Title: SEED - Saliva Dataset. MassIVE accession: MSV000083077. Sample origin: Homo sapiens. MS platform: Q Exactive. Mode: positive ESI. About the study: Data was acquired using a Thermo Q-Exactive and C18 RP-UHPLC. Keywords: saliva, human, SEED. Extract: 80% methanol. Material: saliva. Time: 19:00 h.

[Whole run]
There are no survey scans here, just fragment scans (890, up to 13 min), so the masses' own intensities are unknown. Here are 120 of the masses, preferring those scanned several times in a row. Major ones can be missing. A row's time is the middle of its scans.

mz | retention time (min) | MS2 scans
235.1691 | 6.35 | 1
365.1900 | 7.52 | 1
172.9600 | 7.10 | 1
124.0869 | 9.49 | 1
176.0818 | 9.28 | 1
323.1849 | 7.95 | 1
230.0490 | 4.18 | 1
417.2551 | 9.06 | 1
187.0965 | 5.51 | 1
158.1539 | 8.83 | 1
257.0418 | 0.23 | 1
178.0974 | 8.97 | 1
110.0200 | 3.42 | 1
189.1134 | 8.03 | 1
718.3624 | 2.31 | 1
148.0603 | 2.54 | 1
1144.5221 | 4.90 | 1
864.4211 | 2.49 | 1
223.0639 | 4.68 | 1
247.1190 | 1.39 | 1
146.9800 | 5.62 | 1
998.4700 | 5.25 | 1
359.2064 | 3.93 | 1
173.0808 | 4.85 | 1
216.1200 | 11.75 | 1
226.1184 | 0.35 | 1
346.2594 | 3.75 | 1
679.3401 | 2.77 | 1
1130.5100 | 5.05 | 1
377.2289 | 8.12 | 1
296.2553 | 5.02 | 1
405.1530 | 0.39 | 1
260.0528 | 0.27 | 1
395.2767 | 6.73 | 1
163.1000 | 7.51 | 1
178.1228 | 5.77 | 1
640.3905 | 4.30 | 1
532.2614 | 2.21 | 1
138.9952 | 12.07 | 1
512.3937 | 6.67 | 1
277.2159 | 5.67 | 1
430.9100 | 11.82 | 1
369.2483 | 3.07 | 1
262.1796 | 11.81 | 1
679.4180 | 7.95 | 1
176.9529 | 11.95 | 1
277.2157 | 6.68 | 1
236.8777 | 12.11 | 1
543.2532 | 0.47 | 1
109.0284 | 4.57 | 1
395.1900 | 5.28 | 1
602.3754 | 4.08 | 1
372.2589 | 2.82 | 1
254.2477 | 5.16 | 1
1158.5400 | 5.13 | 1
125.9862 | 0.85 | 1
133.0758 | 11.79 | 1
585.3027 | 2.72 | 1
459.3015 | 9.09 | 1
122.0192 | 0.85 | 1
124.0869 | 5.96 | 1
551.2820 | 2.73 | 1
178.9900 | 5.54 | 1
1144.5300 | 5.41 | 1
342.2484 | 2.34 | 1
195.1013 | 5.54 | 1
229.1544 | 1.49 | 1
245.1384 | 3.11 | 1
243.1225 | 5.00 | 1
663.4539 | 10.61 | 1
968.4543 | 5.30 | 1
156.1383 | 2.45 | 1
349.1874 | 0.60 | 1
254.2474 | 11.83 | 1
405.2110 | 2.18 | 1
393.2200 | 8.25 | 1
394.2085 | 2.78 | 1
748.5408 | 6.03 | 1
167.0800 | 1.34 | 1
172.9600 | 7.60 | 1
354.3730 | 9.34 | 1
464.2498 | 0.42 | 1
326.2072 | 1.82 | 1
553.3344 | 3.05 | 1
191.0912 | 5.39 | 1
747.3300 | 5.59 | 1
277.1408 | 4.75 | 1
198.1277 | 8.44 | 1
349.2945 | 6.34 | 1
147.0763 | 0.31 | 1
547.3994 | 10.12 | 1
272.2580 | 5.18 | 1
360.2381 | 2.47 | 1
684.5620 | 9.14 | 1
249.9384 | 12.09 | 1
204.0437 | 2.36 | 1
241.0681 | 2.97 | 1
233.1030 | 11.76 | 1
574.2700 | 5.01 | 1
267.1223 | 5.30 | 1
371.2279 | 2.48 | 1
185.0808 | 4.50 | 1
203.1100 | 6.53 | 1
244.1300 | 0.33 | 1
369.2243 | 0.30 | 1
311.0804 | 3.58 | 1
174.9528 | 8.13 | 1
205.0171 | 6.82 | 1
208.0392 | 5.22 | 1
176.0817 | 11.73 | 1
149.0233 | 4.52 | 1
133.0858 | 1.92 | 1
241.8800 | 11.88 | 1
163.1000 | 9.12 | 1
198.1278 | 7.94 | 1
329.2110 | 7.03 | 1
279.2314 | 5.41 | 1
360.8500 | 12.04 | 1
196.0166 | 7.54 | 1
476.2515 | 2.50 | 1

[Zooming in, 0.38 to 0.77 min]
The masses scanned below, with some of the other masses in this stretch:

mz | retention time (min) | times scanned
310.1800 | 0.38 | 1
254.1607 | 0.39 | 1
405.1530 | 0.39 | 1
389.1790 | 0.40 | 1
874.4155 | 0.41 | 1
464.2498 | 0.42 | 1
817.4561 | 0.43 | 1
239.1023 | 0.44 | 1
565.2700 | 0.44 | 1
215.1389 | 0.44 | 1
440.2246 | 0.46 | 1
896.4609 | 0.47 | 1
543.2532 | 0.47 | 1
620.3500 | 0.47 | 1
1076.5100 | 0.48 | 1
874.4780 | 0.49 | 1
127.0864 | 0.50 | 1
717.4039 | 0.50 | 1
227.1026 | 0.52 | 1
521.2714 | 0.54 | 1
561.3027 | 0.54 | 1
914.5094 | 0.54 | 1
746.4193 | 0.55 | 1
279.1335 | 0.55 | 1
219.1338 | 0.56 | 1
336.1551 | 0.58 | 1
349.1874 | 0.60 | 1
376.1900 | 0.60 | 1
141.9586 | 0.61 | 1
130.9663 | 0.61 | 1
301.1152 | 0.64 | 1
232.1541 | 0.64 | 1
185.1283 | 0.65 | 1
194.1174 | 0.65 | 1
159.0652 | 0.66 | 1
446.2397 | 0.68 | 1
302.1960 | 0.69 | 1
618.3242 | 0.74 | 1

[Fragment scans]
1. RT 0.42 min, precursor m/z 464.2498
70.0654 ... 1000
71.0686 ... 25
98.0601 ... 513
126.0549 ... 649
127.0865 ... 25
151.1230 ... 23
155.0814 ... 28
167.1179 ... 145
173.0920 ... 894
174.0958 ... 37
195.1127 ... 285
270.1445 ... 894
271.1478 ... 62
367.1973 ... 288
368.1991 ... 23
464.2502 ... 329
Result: Likely O=C(O)CNC(=O)C1CCCN1C(=O)C1CCCN1C(=O)C1CCCN1C(=O)C1CCCN1 or a close isomer (C22H33N5O6, [M+H]+). Class: Polypeptides.
Assigned peaks:
464.2502 C22H34N5O6+ (precursor)
367.1973 C17H27N4O5+
270.1445 C12H20N3O4+
195.1127 C10H15N2O2+
173.0920 C7H13N2O3+
167.1179 C9H15N2O+
126.0549 C6H8NO2+
98.0601 C5H8NO+
70.0654 C4H8N+

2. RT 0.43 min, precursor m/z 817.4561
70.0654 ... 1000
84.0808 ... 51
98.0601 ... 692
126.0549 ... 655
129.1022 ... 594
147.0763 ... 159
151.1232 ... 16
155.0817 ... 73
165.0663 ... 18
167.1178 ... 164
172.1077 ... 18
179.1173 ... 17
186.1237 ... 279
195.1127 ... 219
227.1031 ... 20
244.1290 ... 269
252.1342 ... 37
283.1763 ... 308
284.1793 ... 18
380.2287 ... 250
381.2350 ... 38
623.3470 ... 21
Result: Tentative composition C38H61N10O10+. Class: Polypeptides.
Assigned peaks:
244.1290 C10H18N3O4+
195.1127 C10H15N2O2+
186.1237 C8H16N3O2+
167.1178 C9H15N2O+
155.0817 C7H11N2O2+
147.0763 C5H11N2O3+
129.1022 C6H13N2O+
126.0549 C6H8NO2+
98.0601 C5H8NO+
84.0808 C5H10N+
70.0654 C4H8N+

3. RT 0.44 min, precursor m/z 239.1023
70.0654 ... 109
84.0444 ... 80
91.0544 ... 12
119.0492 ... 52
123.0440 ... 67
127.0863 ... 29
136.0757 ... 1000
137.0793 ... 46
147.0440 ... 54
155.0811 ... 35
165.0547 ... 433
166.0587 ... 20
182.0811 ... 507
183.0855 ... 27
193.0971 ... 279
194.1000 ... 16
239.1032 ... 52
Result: [M+H]+, C11H14N2O4, NCC(=O)NC(Cc1ccc(O)cc1)C(=O)O, Gly-Tyr [level 2]. Class: Carboxylic acids and derivatives.
Assigned peaks:
239.1032 C11H15N2O4+ (precursor)
193.0971 C10H13N2O2+
182.0811 C9H12NO3+ from *NC(Cc1ccc(O)cc1)C(=O)O
165.0547 C9H9O3+ from *C(Cc1ccc(O)cc1)C(=O)O
147.0440 C9H7O2+
136.0757 C8H10NO+ tyrosine immonium
123.0440 C7H7O2+
119.0492 C8H7O+
91.0544 C7H7+ benzyl/tropylium

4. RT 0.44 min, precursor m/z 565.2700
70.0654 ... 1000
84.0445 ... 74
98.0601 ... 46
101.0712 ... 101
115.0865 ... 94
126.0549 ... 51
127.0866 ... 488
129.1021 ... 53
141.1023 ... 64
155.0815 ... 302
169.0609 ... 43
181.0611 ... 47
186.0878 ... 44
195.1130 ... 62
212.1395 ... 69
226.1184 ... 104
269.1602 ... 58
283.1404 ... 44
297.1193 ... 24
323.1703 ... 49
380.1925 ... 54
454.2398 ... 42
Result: C24H37N8O8+; most likely C24H36N8O8 as [M+H]+. No structure assigned.
Assigned peaks:
454.2398 C19H32N7O6+
380.1925 C17H26N5O5+
323.1703 C14H27O8+
283.1404 C12H19N4O4+
226.1184 C10H16N3O3+
212.1395 C10H18N3O2+
195.1130 C10H15N2O2+
186.0878 C7H12N3O3+
181.0611 C8H9N2O3+
169.0609 C7H9N2O3+
155.0815 C7H11N2O2+
141.1023 C7H13N2O+
129.1021 C6H13N2O+
127.0866 C6H11N2O+
126.0549 C6H8NO2+
115.0865 C5H11N2O+
101.0712 C4H9N2O+
98.0601 C5H8NO+
84.0445 C4H6NO+
70.0654 C4H8N+

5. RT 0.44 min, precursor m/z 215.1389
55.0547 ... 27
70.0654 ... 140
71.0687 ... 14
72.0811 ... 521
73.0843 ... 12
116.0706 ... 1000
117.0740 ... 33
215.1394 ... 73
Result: [M+H]+ of Valylproline (C10H18N2O3); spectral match. CC(C)C(N)C(=O)N1CCCC1C(=O)O.
Assigned peaks:
215.1394 C10H19N2O3+ (precursor)
116.0706 C5H10NO2+ from *N1CCCC1C(=O)O
72.0811 C4H10N+ valine immonium
70.0654 C4H8N+ pyrrolinium (proline/pyrrolidine immonium)
55.0547 C4H7+

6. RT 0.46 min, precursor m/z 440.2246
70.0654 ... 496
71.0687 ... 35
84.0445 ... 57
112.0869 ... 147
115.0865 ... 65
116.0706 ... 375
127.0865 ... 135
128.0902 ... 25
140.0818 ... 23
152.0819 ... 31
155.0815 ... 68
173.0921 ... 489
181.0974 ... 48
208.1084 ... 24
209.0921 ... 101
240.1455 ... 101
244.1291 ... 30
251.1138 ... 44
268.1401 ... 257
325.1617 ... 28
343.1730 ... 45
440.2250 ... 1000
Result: C18H30N7O6+; most likely C18H29N7O6 as [M+H]+. No structure assigned. Class: Polypeptides.
Candidates for C18H29N7O6 [M+H]+, with the chance of each:
N=C(N)NCCCC(NC(=O)C1CCC(=O)N1)C(=O)NCC(=O)N1CCCC1C(=O)O (in silico), p=0.21
not listed, p=0.79
Assigned peaks:
440.2250 C18H30N7O6+ (precursor)
343.1730 C13H23N6O5+
325.1617 C13H21N6O4+
268.1401 C11H18N5O3+
251.1138 C11H15N4O3+
244.1291 C10H18N3O4+
240.1455 C10H18N5O2+
209.0921 C10H13N2O3+
208.1084 C10H14N3O2+
181.0974 C9H13N2O2+
173.0921 C7H13N2O3+
155.0815 C7H11N2O2+
152.0819 C7H10N3O+
140.0818 C6H10N3O+
127.0865 C6H11N2O+
116.0706 C5H10NO2+
115.0865 C5H11N2O+
112.0869 C5H10N3+
84.0445 C4H6NO+
70.0654 C4H8N+

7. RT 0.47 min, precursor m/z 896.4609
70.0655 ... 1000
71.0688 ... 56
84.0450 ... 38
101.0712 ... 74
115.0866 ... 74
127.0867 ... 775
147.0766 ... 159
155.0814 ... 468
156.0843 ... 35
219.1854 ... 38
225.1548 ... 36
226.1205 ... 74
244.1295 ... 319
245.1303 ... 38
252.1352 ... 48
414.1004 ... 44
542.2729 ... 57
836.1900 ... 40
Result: C40H63N11NaO11+; most likely C40H63N11O11 as [M+Na]+. No structure assigned. Class: Polypeptides. Another ion of the same compound would help confirm this.
Assigned peaks:
244.1295 C10H18N3O4+
226.1205 C13H17NNaO+
155.0814 C7H11N2O2+
147.0766 C5H11N2O3+
127.0867 C6H11N2O+
115.0866 C5H11N2O+
101.0712 C4H9N2O+
70.0655 C4H8N+

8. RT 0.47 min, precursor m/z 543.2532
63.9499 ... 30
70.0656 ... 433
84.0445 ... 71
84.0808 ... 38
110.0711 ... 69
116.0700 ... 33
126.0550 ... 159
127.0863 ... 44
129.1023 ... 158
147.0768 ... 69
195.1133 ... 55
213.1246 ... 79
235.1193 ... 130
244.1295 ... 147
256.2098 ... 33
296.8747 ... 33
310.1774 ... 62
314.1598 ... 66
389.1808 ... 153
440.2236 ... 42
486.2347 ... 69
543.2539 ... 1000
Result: C24H36N6NaO7+; most likely C24H36N6O7 as [M+Na]+. No structure assigned. Another ion of the same compound would help confirm this.
Assigned peaks:
543.2539 C24H36N6NaO7+ (precursor)
486.2347 C24H32N5O6+
244.1295 C10H18N3O4+
235.1193 C11H15N4O2+
213.1246 C13H18NaO+
195.1133 C10H15N2O2+
147.0768 C5H11N2O3+
129.1023 C6H13N2O+
127.0863 C6H11N2O+
126.0550 C6H8NO2+
116.0700 C5H10NO2+
110.0711 C5H8N3+
84.0808 C5H10N+
84.0445 C4H6NO+
70.0656 C4H8N+

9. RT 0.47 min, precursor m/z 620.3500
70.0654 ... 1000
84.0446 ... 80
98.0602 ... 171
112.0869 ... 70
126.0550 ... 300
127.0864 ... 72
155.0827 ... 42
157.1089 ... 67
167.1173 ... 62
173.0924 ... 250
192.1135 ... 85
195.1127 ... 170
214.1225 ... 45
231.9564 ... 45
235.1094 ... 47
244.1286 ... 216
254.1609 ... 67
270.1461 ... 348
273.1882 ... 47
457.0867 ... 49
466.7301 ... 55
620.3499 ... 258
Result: By mass alone: 173.0924 C7H13N2O3+, 157.1089 C6H13N4O+, 127.0864 C6H11N2O+, 126.0550 C6H8NO2+, 112.0869 C5H10N3+, 98.0602 C5H8NO+, 84.0446 C4H6NO+, 70.0654 C4H8N+.

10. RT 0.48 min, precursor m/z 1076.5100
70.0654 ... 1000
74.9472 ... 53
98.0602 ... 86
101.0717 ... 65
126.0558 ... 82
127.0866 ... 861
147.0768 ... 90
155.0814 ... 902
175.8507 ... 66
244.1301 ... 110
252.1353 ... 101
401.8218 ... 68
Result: By mass alone: 155.0814 C7H11N2O2+, 147.0768 C5H11N2O3+, 127.0866 C6H11N2O+, 98.0602 C5H8NO+, 70.0654 C4H8N+.

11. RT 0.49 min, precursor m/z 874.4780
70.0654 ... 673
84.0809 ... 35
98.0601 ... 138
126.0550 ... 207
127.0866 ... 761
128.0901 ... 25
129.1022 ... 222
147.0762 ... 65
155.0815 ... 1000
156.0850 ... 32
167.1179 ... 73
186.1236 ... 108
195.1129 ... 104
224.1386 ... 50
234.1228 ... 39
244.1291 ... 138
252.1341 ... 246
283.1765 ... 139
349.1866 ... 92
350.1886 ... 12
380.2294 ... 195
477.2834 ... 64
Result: Comes out with scan 7, and the two masses fit one molecule, C40H63N11O11, as [M+Na]+ there and [M+H]+ here. That would make the ion C40H64N11O11+.
Candidates for C40H63N11O11 [M+H]+, with the chance of each:
NCCCCC(NC(=O)CNC(=O)C1CCCN1C(=O)C1CCCN1C(=O)C1CCCN1C(=O)C1CCCN1C(=O)CN)C(=O)N1CCCC1C(=O)NC(CCC(N)=O)C(=O)O (in silico), p=0.14
not listed, p=0.86
Assigned peaks:
283.1765 C13H23N4O3+
252.1341 C12H18N3O3+
244.1291 C10H18N3O4+
224.1386 C11H18N3O2+
195.1129 C10H15N2O2+
186.1236 C8H16N3O2+
167.1179 C9H15N2O+
155.0815 C7H11N2O2+
147.0762 C5H11N2O3+
129.1022 C6H13N2O+
127.0866 C6H11N2O+
126.0550 C6H8NO2+
98.0601 C5H8NO+
70.0654 C4H8N+

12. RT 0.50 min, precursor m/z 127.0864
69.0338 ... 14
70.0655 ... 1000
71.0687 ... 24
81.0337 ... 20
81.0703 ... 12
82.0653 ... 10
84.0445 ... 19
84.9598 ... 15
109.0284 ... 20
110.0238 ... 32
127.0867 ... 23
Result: C6H11N2O+; most likely C6H10N2O as [M+H]+. No structure assigned.
Candidates for C6H10N2O [M+H]+, with the chance of each:
2,3,5,6,7,7a-hexahydropyrrolo[1,2-c]imidazol-1-one, O=C1NCN2CCCC12, p=0.07
2-amino-1-(2,5-dihydropyrrol-1-yl)ethanone, NCC(=O)N1CC=CC1, p=0.04
not listed, p=0.89
Assigned peaks:
127.0867 C6H11N2O+ (precursor)
70.0655 C4H8N+

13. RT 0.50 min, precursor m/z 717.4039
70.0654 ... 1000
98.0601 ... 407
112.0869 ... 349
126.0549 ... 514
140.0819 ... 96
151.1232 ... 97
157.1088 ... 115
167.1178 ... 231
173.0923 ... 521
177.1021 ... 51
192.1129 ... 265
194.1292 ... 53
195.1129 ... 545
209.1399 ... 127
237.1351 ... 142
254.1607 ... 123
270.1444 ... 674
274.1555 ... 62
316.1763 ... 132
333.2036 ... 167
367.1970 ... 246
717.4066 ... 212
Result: By mass alone: 173.0923 C7H13N2O3+, 167.1178 C9H15N2O+, 157.1088 C6H13N4O+, 151.1232 C9H15N2+, 140.0819 C6H10N3O+, 126.0549 C6H8NO2+, 112.0869 C5H10N3+, 98.0601 C5H8NO+, 70.0654 C4H8N+.

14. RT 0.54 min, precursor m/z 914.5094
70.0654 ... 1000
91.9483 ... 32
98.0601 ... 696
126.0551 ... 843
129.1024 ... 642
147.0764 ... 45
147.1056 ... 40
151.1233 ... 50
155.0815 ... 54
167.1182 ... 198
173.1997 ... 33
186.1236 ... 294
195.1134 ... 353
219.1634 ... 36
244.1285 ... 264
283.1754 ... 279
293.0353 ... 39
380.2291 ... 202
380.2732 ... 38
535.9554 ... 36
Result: Tentative composition C43H68N11O11+.
Assigned peaks:
283.1754 C12H27O7+
244.1285 C10H18N3O4+
195.1134 C10H15N2O2+
186.1236 C8H16N3O2+
167.1182 C9H15N2O+
155.0815 C7H11N2O2+
151.1233 C9H15N2+
147.0764 C5H11N2O3+
129.1024 C6H13N2O+
126.0551 C6H8NO2+
98.0601 C5H8NO+
70.0654 C4H8N+

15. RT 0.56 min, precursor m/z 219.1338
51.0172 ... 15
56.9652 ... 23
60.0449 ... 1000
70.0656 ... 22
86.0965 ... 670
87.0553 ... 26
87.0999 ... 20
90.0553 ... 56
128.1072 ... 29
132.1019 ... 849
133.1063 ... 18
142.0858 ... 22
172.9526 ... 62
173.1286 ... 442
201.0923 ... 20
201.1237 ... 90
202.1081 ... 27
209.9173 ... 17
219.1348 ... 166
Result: Putatively Serylleucine (C9H18N2O4, [M+H]+): CC(C)CC(NC(=O)C(N)CO)C(=O)O Isomers are not excluded.
Assigned peaks:
219.1348 C9H19N2O4+ (precursor)
202.1081 C9H16NO4+
201.1237 C9H17N2O3+
173.1286 C8H17N2O2+
132.1019 C6H14NO2+
128.1072 C7H14NO+
90.0553 C3H8NO2+
87.0553 C3H7N2O+
86.0965 C5H12N+
70.0656 C4H8N+
60.0449 C2H6NO+

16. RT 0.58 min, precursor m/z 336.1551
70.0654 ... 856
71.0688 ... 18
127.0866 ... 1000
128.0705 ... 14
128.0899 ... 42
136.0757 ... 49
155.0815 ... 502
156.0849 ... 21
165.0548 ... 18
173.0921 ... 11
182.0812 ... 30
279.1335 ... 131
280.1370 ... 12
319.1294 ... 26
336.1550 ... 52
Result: Likely Gly-Pro-Tyr, NCC(=O)N1CCCC1C(=O)NC(Cc1ccc(O)cc1)C(=O)O or a close isomer (C16H21N3O5, [M+H]+).
Assigned peaks:
336.1550 C16H22N3O5+ (precursor)
279.1335 C14H19N2O4+
155.0815 C7H11N2O2+
136.0757 C8H10NO+
127.0866 C6H11N2O+
70.0654 C4H8N+

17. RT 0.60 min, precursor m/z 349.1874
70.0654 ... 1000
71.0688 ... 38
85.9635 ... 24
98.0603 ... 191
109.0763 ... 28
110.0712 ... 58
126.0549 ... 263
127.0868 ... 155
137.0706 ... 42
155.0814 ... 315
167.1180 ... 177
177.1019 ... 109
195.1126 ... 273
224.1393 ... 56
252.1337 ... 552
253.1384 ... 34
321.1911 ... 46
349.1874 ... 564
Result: C17H25N4O4+; most likely C17H24N4O4 as [M+H]+. No structure assigned.
Candidates, with the chance of each:
O=C1NCC(=O)N2CCCC2C(=O)N2CCCC2C(=O)N2CCCC12 as [M+H]+ (in silico), p=0.14
O=C(O)C1CCCN1C(=O)CNC(=O)C1CCCN1C(=O)C1CCCN1 as [M+H-H2O]+ (in silico), p=0.04
not listed, p=0.82
Assigned peaks:
349.1874 C17H25N4O4+ (precursor)
321.1911 C16H25N4O3+
252.1337 C12H18N3O3+
224.1393 C11H18N3O2+
195.1126 C10H15N2O2+
177.1019 C10H13N2O+
167.1180 C9H15N2O+
155.0814 C7H11N2O2+
137.0706 C7H9N2O+
127.0868 C6H11N2O+
126.0549 C6H8NO2+
110.0712 C5H8N3+
98.0603 C5H8NO+
70.0654 C4H8N+

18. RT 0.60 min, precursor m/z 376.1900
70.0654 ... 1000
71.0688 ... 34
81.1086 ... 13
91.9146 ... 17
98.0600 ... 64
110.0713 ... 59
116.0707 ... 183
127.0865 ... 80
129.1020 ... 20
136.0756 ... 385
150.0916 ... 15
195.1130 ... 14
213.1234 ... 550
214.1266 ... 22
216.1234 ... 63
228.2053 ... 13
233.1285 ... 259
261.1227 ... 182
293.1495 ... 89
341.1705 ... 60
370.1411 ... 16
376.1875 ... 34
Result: Ranked ion formulas (unconfirmed): C16H30N3O5S+, score 0.48. By mass alone: 136.0756 C8H10NO+, 127.0865 C6H11N2O+, 116.0707 C5H10NO2+, 110.0713 C5H8N3+, 98.0600 C5H8NO+, 70.0654 C4H8N+.

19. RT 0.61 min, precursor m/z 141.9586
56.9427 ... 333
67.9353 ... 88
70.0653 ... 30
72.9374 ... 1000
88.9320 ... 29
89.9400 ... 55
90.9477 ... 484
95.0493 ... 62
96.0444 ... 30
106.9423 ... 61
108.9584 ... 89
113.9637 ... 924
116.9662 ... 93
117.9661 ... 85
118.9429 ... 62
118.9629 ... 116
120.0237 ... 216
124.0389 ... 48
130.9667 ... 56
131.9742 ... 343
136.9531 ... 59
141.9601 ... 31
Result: Likely inorganic or metal-containing ion.

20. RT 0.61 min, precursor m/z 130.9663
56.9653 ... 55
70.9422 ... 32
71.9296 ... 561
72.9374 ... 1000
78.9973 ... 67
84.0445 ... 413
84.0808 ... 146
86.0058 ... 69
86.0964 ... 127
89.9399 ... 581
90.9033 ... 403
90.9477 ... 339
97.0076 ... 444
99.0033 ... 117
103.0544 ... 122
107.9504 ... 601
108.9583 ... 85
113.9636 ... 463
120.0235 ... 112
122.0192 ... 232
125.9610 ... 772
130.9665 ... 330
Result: Likely iron adduct ion: FeC2H5NO2+.

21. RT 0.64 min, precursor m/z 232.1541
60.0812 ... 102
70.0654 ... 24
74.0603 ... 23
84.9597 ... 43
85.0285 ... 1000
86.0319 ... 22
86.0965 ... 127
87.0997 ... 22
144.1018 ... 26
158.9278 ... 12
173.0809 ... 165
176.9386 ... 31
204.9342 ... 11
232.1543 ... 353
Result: Lipid: CAR 4:0 (C11H21NO4, [M+H]+). Branching and the place of the chain on the backbone are not determined.
Assigned peaks:
232.1543 C11H22NO4+ (precursor)
173.0809 C8H13O4+
86.0965 C5H12N+
85.0285 C4H5O2+
60.0812 C3H10N+

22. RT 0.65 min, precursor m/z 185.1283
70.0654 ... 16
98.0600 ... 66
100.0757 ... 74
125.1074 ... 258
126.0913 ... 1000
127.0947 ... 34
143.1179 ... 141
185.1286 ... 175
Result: Ion formula C9H17N2O2+; adduct and structure open.
Assigned peaks:
185.1286 C9H17N2O2+ (precursor)
143.1179 C7H15N2O+
126.0913 C7H12NO+
125.1074 C7H13N2+
100.0757 C5H10NO+
98.0600 C5H8NO+

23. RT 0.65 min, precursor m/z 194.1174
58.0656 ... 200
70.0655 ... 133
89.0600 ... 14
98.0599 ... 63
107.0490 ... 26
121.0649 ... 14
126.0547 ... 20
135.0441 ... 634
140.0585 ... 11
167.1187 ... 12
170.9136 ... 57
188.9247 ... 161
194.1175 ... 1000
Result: [M]+ of C11H16NO2; a weak lead is (4-carboxyphenyl)methyl-trimethylazanium, C[N+](C)(C)Cc1ccc(C(=O)O)cc1 or something close to it.
Candidates for C11H16NO2 [M]+, with the chance of each:
(4-carboxyphenyl)methyl-trimethylazanium, C[N+](C)(C)Cc1ccc(C(=O)O)cc1, p=0.38
(3-carboxyphenyl)methyl-trimethylazanium, C[N+](C)(C)Cc1cccc(C(=O)O)c1, p=0.03
not listed, p=0.59
Assigned peaks:
194.1175 C11H16NO2+ (precursor)
135.0441 C8H7O2+
107.0490 C7H7O+
98.0599 C5H8NO+
70.0655 C4H8N+
58.0656 C3H8N+

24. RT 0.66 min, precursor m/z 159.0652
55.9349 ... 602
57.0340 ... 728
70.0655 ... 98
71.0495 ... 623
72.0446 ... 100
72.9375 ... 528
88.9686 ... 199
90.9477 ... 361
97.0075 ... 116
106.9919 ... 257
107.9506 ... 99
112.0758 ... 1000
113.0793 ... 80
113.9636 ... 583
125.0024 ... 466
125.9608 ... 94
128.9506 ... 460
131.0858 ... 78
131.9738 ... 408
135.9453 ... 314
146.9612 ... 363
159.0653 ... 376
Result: Tentative composition C7H11O4+. Much of the strong signal is not assigned to this ion.

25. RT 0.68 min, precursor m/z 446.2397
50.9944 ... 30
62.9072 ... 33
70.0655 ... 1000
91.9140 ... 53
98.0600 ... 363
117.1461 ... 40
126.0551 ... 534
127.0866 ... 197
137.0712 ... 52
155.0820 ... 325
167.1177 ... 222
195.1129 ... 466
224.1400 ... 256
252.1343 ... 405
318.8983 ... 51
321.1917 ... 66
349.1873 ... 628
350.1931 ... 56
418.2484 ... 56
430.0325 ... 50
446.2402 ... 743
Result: C22H32N5O5+; most likely C22H31N5O5 as [M+H]+. No structure assigned. Class: Carboxylic acids and derivatives.
Candidates for C22H31N5O5 [M+H]+, with the chance of each:
O=C1NCC(=O)N2CCCC2C(=O)N2CCCC2C(=O)N2CCCC2C(=O)N2CCCC12 (in silico), p=0.20
not listed, p=0.80
Assigned peaks:
446.2402 C22H32N5O5+ (precursor)
349.1873 C17H25N4O4+
321.1917 C16H25N4O3+
252.1343 C12H18N3O3+
224.1400 C11H18N3O2+
195.1129 C10H15N2O2+
167.1177 C9H15N2O+
155.0820 C7H11N2O2+
137.0712 C7H9N2O+
127.0866 C6H11N2O+
126.0551 C6H8NO2+
98.0600 C5H8NO+
70.0655 C4H8N+

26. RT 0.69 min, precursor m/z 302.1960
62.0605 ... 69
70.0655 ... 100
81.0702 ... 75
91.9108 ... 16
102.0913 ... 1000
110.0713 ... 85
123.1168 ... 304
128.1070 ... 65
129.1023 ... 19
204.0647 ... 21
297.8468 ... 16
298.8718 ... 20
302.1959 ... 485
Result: [M+H]+ of C15H27NO5; best candidate, uncertain: CC1(C)CC(OC(=O)CCC(=O)O)CC(C)(C)N1CCO.
Candidates for C15H27NO5 [M+H]+, with the chance of each:
CC1(C)CC(OC(=O)CCC(=O)O)CC(C)(C)N1CCO, p=0.63
CC1(C)CC(O)CC(C)(C)N1CCOC(=O)CCC(=O)O, p=0.05
CCON1C(C)(C)CC(OC(=O)CCC(=O)O)CC1(C)C, p=0.04
CC(O)N1C(C)(C)CC(OC(=O)CCC(=O)O)CC1(C)C, p=0.03
not listed, p=0.25
Assigned peaks:
302.1959 C15H28NO5+ (precursor)
128.1070 C7H14NO+
123.1168 C9H15+
102.0913 C5H12NO+
81.0702 C6H9+
70.0655 C4H8N+
62.0605 C2H8NO+

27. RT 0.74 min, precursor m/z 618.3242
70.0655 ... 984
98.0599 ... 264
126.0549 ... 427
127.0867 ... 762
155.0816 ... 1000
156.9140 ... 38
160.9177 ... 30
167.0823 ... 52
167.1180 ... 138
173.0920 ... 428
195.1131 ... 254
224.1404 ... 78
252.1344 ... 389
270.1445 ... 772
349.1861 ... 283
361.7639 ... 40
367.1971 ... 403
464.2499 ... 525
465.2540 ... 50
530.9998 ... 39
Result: C29H44N7O8+; most likely C29H43N7O8 as [M+H]+. No structure assigned. Class: Polypeptides.
Candidates for C29H43N7O8 [M+H]+, with the chance of each:
NCC(=O)N1CCCC1C(=O)N1CCCC1C(=O)N1CCCC1C(=O)N1CCCC1C(=O)N1CCCC1C(=O)NCC(=O)O (in silico), p=0.20
not listed, p=0.80
Assigned peaks:
464.2499 C22H34N5O6+
367.1971 C17H27N4O5+
270.1445 C12H20N3O4+
252.1344 C12H18N3O3+
195.1131 C10H15N2O2+
173.0920 C7H13N2O3+
167.1180 C9H15N2O+
167.0823 C8H11N2O2+
155.0816 C7H11N2O2+
127.0867 C6H11N2O+
126.0549 C6H8NO2+
98.0599 C5H8NO+
70.0655 C4H8N+

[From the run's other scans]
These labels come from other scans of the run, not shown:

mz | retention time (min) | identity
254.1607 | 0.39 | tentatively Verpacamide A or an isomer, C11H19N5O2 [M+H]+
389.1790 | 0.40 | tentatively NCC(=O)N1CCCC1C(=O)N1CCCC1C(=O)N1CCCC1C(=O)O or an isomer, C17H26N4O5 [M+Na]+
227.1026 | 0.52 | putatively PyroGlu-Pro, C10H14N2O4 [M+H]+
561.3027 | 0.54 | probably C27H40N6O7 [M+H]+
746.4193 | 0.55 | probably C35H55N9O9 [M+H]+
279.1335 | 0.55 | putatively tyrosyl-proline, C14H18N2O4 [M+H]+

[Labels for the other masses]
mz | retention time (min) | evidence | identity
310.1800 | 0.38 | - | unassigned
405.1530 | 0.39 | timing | probably [M+K]+ of the molecule that gives 389.1790 (tentatively NCC(=O)N1CCCC1C(=O)N1CCCC1C(=O)N1CCCC1C(=O)O or an isomer)
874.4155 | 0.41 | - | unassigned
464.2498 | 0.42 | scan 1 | likely O=C(O)CNC(=O)C1CCCN1C(=O)C1CCCN1C(=O)C1CCCN1C(=O)C1CCCN1 or an isomer, C22H33N5O6 [M+H]+
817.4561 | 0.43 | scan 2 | tentatively C38H61N10O10+
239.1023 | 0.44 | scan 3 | putatively Gly-Tyr, C11H14N2O4 [M+H]+
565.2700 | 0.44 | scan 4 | probably C24H36N8O8 [M+H]+
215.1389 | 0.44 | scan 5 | putatively Valylproline, C10H18N2O3 [M+H]+
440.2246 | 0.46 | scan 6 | probably C18H29N7O6 [M+H]+
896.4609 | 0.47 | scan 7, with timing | probably [M+Na]+ of the molecule that gives 874.4780 (C40H63N11O11)
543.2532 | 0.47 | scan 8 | probably C24H36N6O7 [M+Na]+
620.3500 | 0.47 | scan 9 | unassigned
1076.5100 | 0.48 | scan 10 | unassigned
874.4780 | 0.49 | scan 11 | probably C40H63N11O11 [M+H]+
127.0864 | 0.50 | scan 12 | probably C6H10N2O [M+H]+
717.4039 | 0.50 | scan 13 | unassigned
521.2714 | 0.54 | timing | probably [M+H]+ of the molecule that gives 543.2532 (C24H36N6O7)
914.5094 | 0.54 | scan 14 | tentatively C43H68N11O11+
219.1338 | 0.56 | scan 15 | putatively Serylleucine or an isomer, C9H18N2O4 [M+H]+
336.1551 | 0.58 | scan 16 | likely Gly-Pro-Tyr or an isomer, C16H21N3O5 [M+H]+
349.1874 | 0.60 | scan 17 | probably C17H24N4O4 [M+H]+
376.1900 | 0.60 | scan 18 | unassigned
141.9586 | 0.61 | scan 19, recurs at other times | probably an inorganic or metal-containing ion (perhaps background, or a peak's tail)
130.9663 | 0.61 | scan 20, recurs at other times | probably an iron adduct ion (perhaps background, or a peak's tail)
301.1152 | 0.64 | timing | probably [M+Na]+ of the molecule that gives 279.1335 (putatively tyrosyl-proline)
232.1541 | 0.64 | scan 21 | CAR 4:0, C11H21NO4 [M+H]+
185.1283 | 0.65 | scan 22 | C9H17N2O2+
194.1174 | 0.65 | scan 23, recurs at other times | tentatively (4-carboxyphenyl)methyl-trimethylazanium or an isomer, C11H16NO2 [M]+, usually a lab contaminant (perhaps background, or a peak's tail)
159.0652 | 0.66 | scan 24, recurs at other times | tentatively C7H11O4+ (the spectrum may be mixed) (perhaps background, or a peak's tail)
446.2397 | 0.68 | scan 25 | probably C22H31N5O5 [M+H]+
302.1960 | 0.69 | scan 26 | tentatively CC1(C)CC(OC(=O)CCC(=O)O)CC(C)(C)N1CCO, C15H27NO5 [M+H]+, usually a lab contaminant
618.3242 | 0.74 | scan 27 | probably C29H43N7O8 [M+H]+

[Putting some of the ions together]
- At 0.40 min, 2 masses probably come from one molecule, tentatively NCC(=O)N1CCCC1C(=O)N1CCCC1C(=O)N1CCCC1C(=O)O or an isomer (C17H26N4O5): 389.1790 [M+Na]+ and 405.1530 [M+K]+.
- At 0.47 min, 2 masses probably come from one molecule, C24H36N6O7: 543.2532 [M+Na]+ and 521.2714 [M+H]+.
- At 0.49 min, 2 masses probably come from one molecule, C40H63N11O11: 874.4780 [M+H]+ and 896.4609 [M+Na]+.
- At 0.55 min, 2 masses probably come from one molecule, putatively tyrosyl-proline (C14H18N2O4): 279.1335 [M+H]+ and 301.1152 [M+Na]+.